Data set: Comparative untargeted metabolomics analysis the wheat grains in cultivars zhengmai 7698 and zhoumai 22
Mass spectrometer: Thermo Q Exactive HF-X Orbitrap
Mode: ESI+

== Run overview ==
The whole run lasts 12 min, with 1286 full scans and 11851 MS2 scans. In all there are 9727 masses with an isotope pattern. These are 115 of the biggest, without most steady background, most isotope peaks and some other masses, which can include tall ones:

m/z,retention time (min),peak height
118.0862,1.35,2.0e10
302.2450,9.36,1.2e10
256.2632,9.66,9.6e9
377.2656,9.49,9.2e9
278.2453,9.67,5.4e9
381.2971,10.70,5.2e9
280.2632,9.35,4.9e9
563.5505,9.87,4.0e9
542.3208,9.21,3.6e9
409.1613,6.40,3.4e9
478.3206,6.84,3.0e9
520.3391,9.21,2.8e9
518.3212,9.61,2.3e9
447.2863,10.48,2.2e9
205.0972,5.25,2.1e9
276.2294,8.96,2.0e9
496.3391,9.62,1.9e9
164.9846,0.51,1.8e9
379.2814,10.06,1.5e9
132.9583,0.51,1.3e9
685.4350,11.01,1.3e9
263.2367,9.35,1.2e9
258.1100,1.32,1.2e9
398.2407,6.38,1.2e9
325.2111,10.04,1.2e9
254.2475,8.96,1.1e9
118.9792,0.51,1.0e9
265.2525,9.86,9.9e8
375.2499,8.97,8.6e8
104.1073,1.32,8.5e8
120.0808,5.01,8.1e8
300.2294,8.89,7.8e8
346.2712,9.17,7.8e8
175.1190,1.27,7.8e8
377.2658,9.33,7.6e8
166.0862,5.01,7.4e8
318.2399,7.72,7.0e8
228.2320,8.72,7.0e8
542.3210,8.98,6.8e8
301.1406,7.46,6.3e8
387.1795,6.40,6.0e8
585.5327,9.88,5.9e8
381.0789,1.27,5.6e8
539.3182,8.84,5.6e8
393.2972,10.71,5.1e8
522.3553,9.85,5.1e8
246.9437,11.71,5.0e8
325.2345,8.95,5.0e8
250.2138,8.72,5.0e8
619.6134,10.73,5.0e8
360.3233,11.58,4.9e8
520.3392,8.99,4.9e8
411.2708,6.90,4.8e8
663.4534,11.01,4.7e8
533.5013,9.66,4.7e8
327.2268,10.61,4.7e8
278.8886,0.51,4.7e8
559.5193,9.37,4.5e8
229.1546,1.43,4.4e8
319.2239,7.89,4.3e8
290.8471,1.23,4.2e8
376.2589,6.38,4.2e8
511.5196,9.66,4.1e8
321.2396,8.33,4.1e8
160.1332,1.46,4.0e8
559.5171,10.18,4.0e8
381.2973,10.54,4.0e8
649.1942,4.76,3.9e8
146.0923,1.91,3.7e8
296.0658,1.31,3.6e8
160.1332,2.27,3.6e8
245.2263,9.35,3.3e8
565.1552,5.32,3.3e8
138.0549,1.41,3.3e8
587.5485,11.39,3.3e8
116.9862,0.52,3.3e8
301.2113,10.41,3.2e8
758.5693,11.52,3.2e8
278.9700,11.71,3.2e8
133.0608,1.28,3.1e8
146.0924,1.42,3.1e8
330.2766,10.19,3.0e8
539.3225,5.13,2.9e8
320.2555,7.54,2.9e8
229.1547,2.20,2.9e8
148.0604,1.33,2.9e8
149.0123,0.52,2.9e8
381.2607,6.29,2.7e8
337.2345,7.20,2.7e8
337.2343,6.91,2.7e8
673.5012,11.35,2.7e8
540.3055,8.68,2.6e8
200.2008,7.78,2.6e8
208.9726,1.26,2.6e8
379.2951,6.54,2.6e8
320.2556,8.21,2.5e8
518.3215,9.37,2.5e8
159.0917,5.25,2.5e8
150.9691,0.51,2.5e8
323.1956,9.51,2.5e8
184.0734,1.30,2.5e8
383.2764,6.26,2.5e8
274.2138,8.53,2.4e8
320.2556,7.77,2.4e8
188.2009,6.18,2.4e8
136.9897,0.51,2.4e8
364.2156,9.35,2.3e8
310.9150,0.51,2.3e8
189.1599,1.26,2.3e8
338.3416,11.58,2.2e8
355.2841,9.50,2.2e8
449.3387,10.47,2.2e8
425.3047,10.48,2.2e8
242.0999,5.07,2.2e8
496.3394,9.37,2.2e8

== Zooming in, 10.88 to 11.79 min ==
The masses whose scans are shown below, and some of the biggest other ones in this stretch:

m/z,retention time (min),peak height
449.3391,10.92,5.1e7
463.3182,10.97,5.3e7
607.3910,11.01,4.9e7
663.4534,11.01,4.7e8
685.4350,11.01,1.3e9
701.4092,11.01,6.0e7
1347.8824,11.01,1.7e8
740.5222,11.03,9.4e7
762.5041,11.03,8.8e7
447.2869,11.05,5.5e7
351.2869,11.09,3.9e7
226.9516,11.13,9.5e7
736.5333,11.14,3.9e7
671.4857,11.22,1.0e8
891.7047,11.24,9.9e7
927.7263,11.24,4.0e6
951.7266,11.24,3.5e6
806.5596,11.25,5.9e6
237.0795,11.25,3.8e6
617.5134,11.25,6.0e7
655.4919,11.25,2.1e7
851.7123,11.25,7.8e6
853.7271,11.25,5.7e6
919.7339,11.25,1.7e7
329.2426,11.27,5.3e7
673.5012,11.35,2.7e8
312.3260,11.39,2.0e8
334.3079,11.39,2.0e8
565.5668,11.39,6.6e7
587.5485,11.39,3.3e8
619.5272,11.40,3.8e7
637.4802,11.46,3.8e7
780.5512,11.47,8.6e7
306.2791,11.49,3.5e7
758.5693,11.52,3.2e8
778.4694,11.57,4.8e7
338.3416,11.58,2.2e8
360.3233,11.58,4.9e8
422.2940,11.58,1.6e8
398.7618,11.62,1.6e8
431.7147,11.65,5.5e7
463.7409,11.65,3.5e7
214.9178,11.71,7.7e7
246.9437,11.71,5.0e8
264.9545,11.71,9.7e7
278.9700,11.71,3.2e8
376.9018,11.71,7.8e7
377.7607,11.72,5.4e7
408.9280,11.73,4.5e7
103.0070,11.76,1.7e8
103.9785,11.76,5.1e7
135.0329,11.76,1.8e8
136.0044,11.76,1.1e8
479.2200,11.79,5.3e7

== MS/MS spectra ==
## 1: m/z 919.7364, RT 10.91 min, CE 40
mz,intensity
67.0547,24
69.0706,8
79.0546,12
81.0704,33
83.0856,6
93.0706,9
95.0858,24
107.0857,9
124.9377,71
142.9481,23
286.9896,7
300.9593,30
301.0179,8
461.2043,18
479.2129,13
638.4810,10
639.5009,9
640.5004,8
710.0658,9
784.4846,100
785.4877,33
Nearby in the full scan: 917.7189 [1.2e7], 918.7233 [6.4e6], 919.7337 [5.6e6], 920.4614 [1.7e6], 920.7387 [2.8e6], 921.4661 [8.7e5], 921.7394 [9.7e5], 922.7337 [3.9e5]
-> By mass alone: 95.0858 C7H11+, 93.0706 C7H9+, 81.0704 C6H9+, 79.0546 C6H7+, 67.0547 C5H7+.

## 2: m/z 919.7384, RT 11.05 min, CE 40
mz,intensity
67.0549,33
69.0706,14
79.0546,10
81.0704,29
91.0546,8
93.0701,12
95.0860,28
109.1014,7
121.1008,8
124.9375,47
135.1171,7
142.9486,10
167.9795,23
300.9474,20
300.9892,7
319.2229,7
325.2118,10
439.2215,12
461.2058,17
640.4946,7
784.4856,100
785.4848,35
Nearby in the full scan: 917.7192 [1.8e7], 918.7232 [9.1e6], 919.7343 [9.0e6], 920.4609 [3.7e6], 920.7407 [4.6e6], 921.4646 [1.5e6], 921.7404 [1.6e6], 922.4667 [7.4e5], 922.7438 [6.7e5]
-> By mass alone: 95.0860 C7H11+, 93.0701 C7H9+, 81.0704 C6H9+, 69.0706 C5H9+, 67.0549 C5H7+.

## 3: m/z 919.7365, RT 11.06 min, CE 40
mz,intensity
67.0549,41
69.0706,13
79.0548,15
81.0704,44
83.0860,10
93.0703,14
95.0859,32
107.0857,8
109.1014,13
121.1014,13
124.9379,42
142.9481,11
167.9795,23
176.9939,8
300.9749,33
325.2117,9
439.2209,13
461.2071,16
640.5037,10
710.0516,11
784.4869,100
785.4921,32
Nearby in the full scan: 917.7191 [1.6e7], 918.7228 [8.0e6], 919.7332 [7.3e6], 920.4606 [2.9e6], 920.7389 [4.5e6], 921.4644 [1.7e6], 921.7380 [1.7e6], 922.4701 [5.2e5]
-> By mass alone: 95.0859 C7H11+, 93.0703 C7H9+, 81.0704 C6H9+, 79.0548 C6H7+, 67.0549 C5H7+.

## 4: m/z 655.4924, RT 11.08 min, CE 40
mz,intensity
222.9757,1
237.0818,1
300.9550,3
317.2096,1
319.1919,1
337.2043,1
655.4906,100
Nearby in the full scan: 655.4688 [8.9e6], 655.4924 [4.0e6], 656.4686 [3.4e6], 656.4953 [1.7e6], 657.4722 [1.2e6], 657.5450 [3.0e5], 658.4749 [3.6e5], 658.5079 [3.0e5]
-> Ion formula probably C39H68NaO6+. This scan alone may not settle the call. The spectrum may be mixed.

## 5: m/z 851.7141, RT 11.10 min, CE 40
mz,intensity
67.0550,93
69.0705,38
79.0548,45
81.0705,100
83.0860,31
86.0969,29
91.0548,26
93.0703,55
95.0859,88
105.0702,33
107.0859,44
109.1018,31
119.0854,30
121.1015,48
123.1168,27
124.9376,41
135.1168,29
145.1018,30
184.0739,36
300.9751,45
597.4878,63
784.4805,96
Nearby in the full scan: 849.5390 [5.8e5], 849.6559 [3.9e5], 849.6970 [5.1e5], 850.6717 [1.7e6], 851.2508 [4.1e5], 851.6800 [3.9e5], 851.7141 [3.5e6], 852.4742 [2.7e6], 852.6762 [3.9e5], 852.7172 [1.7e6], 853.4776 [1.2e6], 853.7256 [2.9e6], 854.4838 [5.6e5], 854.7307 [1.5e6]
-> By mass alone: 121.1015 C9H13+, 95.0859 C7H11+, 93.0703 C7H9+, 81.0705 C6H9+, 67.0550 C5H7+.

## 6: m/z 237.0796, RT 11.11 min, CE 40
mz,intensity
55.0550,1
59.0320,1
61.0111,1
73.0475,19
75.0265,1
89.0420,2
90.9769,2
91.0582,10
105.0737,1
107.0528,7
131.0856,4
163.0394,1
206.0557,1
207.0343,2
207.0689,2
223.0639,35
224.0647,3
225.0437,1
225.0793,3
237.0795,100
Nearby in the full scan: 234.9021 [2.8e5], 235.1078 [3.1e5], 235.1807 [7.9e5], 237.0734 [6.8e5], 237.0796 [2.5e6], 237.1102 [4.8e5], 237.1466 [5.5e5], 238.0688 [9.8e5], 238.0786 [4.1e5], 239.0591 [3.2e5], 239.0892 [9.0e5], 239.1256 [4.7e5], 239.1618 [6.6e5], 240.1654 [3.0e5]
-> Likely siloxane background ion.

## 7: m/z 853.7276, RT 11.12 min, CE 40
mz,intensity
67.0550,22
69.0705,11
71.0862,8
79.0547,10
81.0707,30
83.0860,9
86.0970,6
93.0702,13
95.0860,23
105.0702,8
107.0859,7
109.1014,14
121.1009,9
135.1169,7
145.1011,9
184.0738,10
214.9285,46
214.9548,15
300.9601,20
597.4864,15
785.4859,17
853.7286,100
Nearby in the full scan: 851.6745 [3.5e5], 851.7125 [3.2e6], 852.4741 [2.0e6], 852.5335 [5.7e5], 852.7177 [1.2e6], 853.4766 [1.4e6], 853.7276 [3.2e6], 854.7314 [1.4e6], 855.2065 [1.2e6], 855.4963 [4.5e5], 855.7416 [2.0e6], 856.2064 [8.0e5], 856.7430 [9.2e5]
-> By mass alone: 109.1014 C8H13+, 95.0860 C7H11+, 93.0702 C7H9+, 81.0707 C6H9+, 67.0550 C5H7+.

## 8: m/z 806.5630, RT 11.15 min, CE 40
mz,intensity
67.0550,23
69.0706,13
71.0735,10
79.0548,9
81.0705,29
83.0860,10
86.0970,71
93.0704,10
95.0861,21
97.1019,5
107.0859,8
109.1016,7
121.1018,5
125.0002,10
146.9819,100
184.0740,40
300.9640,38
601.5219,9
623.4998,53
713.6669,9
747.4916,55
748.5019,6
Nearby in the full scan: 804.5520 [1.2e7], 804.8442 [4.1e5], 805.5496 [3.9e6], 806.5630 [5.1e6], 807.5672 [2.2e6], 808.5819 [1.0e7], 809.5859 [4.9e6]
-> Mass differences fit C3H9N to 747.4916. Ion C44H82NNaO8P+, likely [M+Na]+ of C44H82NO8P; structure open. Class: Glycerophospholipids.

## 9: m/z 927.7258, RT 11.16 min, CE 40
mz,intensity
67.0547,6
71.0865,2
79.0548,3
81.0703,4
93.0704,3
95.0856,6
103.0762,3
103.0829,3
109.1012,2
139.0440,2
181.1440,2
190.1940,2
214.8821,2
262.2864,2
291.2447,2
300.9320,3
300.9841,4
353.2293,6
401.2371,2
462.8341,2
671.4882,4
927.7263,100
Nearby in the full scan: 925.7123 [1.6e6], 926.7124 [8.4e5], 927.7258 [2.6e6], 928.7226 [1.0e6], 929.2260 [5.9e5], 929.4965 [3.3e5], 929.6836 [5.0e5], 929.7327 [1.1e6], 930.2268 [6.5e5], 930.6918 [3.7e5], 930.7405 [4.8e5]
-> Ion formula probably C55H100NaO9+. This scan alone may not settle the call.

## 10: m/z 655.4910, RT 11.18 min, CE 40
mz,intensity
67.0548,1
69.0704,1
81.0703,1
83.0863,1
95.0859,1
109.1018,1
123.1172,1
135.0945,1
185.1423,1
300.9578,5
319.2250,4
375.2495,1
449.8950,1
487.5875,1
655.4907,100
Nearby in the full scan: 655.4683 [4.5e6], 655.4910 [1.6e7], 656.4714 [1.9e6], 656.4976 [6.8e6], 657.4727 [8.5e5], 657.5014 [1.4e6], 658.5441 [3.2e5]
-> Ion formula probably C39H68NaO6+.

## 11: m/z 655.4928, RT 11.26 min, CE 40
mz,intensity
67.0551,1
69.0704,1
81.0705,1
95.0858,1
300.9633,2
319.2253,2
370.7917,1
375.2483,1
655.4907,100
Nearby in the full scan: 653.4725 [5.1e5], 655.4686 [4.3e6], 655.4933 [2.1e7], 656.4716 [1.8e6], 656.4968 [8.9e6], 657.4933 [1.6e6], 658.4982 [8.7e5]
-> Ion C39H68NaO6+, likely [M+Na]+ of C39H68O6; structure open.

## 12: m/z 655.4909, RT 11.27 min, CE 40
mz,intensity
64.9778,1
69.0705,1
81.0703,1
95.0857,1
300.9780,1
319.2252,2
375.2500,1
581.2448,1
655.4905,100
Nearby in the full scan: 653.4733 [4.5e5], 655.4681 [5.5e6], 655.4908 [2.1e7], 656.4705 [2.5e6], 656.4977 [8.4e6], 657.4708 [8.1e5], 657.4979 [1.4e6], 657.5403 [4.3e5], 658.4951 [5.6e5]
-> Ion C39H68NaO6+, likely [M+Na]+ of C39H68O6; structure open.

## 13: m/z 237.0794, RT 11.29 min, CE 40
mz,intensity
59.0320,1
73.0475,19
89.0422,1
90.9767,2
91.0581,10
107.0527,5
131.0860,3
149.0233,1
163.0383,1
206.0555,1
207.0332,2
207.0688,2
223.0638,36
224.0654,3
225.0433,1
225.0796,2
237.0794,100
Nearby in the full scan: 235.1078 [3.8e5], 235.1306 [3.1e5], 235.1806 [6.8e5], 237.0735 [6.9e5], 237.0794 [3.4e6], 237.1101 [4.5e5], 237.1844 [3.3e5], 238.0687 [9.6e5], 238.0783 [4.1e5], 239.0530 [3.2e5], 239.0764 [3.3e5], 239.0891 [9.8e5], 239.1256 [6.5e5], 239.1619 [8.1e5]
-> Likely siloxane background ion.

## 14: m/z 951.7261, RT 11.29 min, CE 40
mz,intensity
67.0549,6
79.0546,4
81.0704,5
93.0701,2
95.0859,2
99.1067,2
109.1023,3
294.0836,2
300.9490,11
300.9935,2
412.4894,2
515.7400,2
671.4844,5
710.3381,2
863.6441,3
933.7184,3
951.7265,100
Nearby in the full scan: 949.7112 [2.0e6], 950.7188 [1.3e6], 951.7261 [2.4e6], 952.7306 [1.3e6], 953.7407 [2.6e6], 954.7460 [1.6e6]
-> Mass differences fit H2O to 933.7184. Ion formula probably C57H100NaO9+. This scan alone may not settle the call.

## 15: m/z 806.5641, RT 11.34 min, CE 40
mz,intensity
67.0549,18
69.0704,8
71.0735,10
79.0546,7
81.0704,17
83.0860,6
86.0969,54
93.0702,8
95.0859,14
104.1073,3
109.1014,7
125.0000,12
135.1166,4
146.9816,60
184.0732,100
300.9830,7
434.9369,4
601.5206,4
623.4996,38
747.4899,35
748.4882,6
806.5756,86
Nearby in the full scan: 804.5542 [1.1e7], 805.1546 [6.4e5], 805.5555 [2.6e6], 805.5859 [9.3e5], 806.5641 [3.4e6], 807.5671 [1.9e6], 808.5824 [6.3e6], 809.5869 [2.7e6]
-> Ion formula probably C44H82NNaO8P+. Class: Glycerophospholipids. This scan alone may not settle the call.

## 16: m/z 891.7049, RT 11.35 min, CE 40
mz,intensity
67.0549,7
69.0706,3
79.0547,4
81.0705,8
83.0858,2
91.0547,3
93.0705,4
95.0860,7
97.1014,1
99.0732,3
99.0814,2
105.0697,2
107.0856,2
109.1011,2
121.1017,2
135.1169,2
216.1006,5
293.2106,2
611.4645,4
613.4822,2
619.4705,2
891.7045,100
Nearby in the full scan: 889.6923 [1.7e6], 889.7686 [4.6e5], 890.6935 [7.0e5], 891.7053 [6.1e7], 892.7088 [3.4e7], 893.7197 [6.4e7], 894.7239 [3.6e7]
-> Ion C55H96NaO7+, likely [M+Na]+ of C55H96O7; structure open. Class: Glycerolipids.

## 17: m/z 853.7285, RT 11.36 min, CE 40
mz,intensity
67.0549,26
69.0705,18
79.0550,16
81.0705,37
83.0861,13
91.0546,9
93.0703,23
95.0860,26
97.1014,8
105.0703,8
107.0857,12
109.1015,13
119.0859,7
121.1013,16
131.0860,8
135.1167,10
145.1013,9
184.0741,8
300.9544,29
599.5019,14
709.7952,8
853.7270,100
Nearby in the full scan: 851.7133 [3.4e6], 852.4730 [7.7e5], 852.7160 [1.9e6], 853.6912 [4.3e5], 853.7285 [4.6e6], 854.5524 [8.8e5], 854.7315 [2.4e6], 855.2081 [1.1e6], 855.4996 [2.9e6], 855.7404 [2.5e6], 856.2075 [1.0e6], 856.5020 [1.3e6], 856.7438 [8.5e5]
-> By mass alone: 95.0860 C7H11+, 93.0703 C7H9+, 81.0705 C6H9+, 69.0705 C5H9+, 67.0549 C5H7+.

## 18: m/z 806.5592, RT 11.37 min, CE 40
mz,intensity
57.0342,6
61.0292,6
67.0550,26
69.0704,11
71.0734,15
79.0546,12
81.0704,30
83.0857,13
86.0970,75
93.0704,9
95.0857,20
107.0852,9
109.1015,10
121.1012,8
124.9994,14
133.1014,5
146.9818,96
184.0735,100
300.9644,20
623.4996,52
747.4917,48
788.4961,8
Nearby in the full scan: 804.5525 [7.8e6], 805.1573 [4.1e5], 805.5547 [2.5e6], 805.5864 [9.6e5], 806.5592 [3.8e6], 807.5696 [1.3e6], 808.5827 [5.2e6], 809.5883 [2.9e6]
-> By mass alone: 95.0857 C7H11+, 86.0970 C5H12N+, 83.0857 C6H11+, 81.0704 C6H9+, 67.0550 C5H7+.

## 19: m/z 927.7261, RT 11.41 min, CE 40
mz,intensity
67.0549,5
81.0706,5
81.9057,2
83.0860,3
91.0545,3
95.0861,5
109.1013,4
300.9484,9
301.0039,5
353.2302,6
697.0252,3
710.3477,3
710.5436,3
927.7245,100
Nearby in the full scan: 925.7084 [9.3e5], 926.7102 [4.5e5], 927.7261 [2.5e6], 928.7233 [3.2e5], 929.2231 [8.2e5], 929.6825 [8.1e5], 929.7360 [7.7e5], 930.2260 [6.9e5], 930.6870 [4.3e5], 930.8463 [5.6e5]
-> Ion formula probably C55H100NaO9+. This scan alone may not settle the call.

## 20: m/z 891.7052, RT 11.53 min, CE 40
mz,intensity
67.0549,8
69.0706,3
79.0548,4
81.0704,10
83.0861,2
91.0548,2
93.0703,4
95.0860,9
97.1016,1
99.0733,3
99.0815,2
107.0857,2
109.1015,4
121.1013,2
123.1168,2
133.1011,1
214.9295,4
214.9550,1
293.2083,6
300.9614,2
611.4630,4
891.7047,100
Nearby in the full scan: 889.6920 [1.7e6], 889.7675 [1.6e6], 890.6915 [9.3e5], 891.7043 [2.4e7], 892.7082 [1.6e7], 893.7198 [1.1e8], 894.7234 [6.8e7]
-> Ion C55H96NaO7+, likely [M+Na]+ of C55H96O7; structure open.

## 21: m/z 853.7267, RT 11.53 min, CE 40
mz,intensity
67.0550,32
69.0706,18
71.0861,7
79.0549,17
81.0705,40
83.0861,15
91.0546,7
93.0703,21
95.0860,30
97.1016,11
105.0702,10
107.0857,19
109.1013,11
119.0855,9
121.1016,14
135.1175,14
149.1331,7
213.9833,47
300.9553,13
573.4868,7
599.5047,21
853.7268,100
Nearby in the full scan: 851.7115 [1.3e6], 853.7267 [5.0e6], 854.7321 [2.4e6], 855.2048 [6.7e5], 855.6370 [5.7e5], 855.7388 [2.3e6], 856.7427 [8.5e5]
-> By mass alone: 107.0857 C8H11+, 95.0860 C7H11+, 93.0703 C7H9+, 81.0705 C6H9+, 67.0550 C5H7+.

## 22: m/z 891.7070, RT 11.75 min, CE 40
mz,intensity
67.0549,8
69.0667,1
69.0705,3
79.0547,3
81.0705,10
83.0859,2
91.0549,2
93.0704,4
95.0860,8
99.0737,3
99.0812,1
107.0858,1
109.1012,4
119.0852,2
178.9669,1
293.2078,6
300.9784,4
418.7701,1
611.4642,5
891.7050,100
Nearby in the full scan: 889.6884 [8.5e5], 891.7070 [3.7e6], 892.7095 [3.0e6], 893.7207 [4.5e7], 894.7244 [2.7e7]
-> Ion C55H96NaO7+, likely [M+Na]+ of C55H96O7; structure open.

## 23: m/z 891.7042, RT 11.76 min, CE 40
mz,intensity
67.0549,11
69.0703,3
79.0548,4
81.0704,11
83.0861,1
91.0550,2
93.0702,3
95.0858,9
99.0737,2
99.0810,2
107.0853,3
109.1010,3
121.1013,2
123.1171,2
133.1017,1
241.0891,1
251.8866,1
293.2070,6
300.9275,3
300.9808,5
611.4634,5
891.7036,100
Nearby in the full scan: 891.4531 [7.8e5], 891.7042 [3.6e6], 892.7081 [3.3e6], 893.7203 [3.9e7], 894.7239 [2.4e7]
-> Peaks explained: 95.0858 C7H11+, 81.0704 C6H9+, 67.0549 C5H7+. Ion C55H96NaO7+, likely [M+Na]+ of C55H96O7; structure open.

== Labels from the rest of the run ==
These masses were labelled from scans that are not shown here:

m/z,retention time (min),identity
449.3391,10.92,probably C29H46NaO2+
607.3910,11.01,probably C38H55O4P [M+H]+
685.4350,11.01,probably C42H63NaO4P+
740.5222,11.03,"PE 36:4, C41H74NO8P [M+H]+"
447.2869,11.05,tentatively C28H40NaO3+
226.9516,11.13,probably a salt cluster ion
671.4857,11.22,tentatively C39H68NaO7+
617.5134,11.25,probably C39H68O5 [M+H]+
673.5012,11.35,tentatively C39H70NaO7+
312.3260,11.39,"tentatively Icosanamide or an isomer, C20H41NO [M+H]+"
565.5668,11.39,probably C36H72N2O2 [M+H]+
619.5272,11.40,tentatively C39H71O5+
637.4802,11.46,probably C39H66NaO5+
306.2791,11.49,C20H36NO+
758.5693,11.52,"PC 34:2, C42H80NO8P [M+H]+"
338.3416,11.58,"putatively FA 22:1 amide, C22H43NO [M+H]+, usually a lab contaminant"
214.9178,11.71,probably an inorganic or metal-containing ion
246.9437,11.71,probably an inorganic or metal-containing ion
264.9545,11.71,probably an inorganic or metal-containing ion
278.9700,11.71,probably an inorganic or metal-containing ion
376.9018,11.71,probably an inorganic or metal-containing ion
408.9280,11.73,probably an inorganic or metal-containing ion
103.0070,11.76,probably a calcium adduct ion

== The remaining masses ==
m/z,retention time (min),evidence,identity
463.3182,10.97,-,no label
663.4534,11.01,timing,probably [M+H]+ of the molecule that gives 685.4350 (C42H63O4P)
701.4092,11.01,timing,probably [M+K]+ of the molecule that gives 685.4350 (C42H63O4P)
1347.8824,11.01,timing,probably [2M+Na]+ of the molecule that gives 685.4350 (C42H63O4P)
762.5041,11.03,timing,probably [M+Na]+ of the molecule that gives 740.5222 (PE 36:4)
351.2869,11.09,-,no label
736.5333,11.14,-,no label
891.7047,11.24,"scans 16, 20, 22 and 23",probably C55H96O7 [M+Na]+
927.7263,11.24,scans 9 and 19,tentatively C55H100NaO9+
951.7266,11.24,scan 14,tentatively C57H100NaO9+
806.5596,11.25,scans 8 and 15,probably C44H82NO8P [M+Na]+
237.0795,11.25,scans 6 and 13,probably a siloxane background ion
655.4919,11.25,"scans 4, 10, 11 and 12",probably C39H68O6 [M+Na]+
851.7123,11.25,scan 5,no label
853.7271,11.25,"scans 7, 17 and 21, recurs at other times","no label (perhaps background, or a peak's tail)"
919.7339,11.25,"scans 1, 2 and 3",no label
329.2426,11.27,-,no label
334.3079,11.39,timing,probably [M+Na]+ of the molecule that gives 312.3260 (tentatively Icosanamide or an isomer)
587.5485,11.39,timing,probably [M+Na]+ of the molecule that gives 565.5668 (C36H72N2O2)
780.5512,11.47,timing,probably [M+Na]+ of the molecule that gives 758.5693 (PC 34:2)
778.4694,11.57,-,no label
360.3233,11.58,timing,"probably [M+Na]+ of the molecule that gives 338.3416 (putatively FA 22:1 amide), usually a lab contaminant"
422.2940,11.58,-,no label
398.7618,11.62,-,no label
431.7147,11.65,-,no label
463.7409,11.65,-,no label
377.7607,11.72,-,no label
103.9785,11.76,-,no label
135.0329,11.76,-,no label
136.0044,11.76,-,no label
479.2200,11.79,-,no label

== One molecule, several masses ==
- At 11.01 min, 4 masses probably come from one molecule, C42H63O4P: 685.4350 [M+Na]+, 663.4534 [M+H]+, 701.4092 [M+K]+ and 1347.8824 [2M+Na]+.
- At 11.03 min, 2 masses probably come from one molecule, PE 36:4 (C41H74NO8P): 740.5222 [M+H]+ and 762.5041 [M+Na]+.
- At 11.39 min, 2 masses probably come from one molecule, tentatively Icosanamide or an isomer (C20H41NO): 312.3260 [M+H]+ and 334.3079 [M+Na]+.
- At 11.39 min, 2 masses probably come from one molecule, C36H72N2O2: 565.5668 [M+H]+ and 587.5485 [M+Na]+.
- At 11.52 min, 2 masses probably come from one molecule, PC 34:2 (C42H80NO8P): 758.5693 [M+H]+ and 780.5512 [M+Na]+.
- At 11.58 min, 2 masses probably come from one molecule, putatively FA 22:1 amide (C22H43NO), usually a lab contaminant: 338.3416 [M+H]+ and 360.3233 [M+Na]+.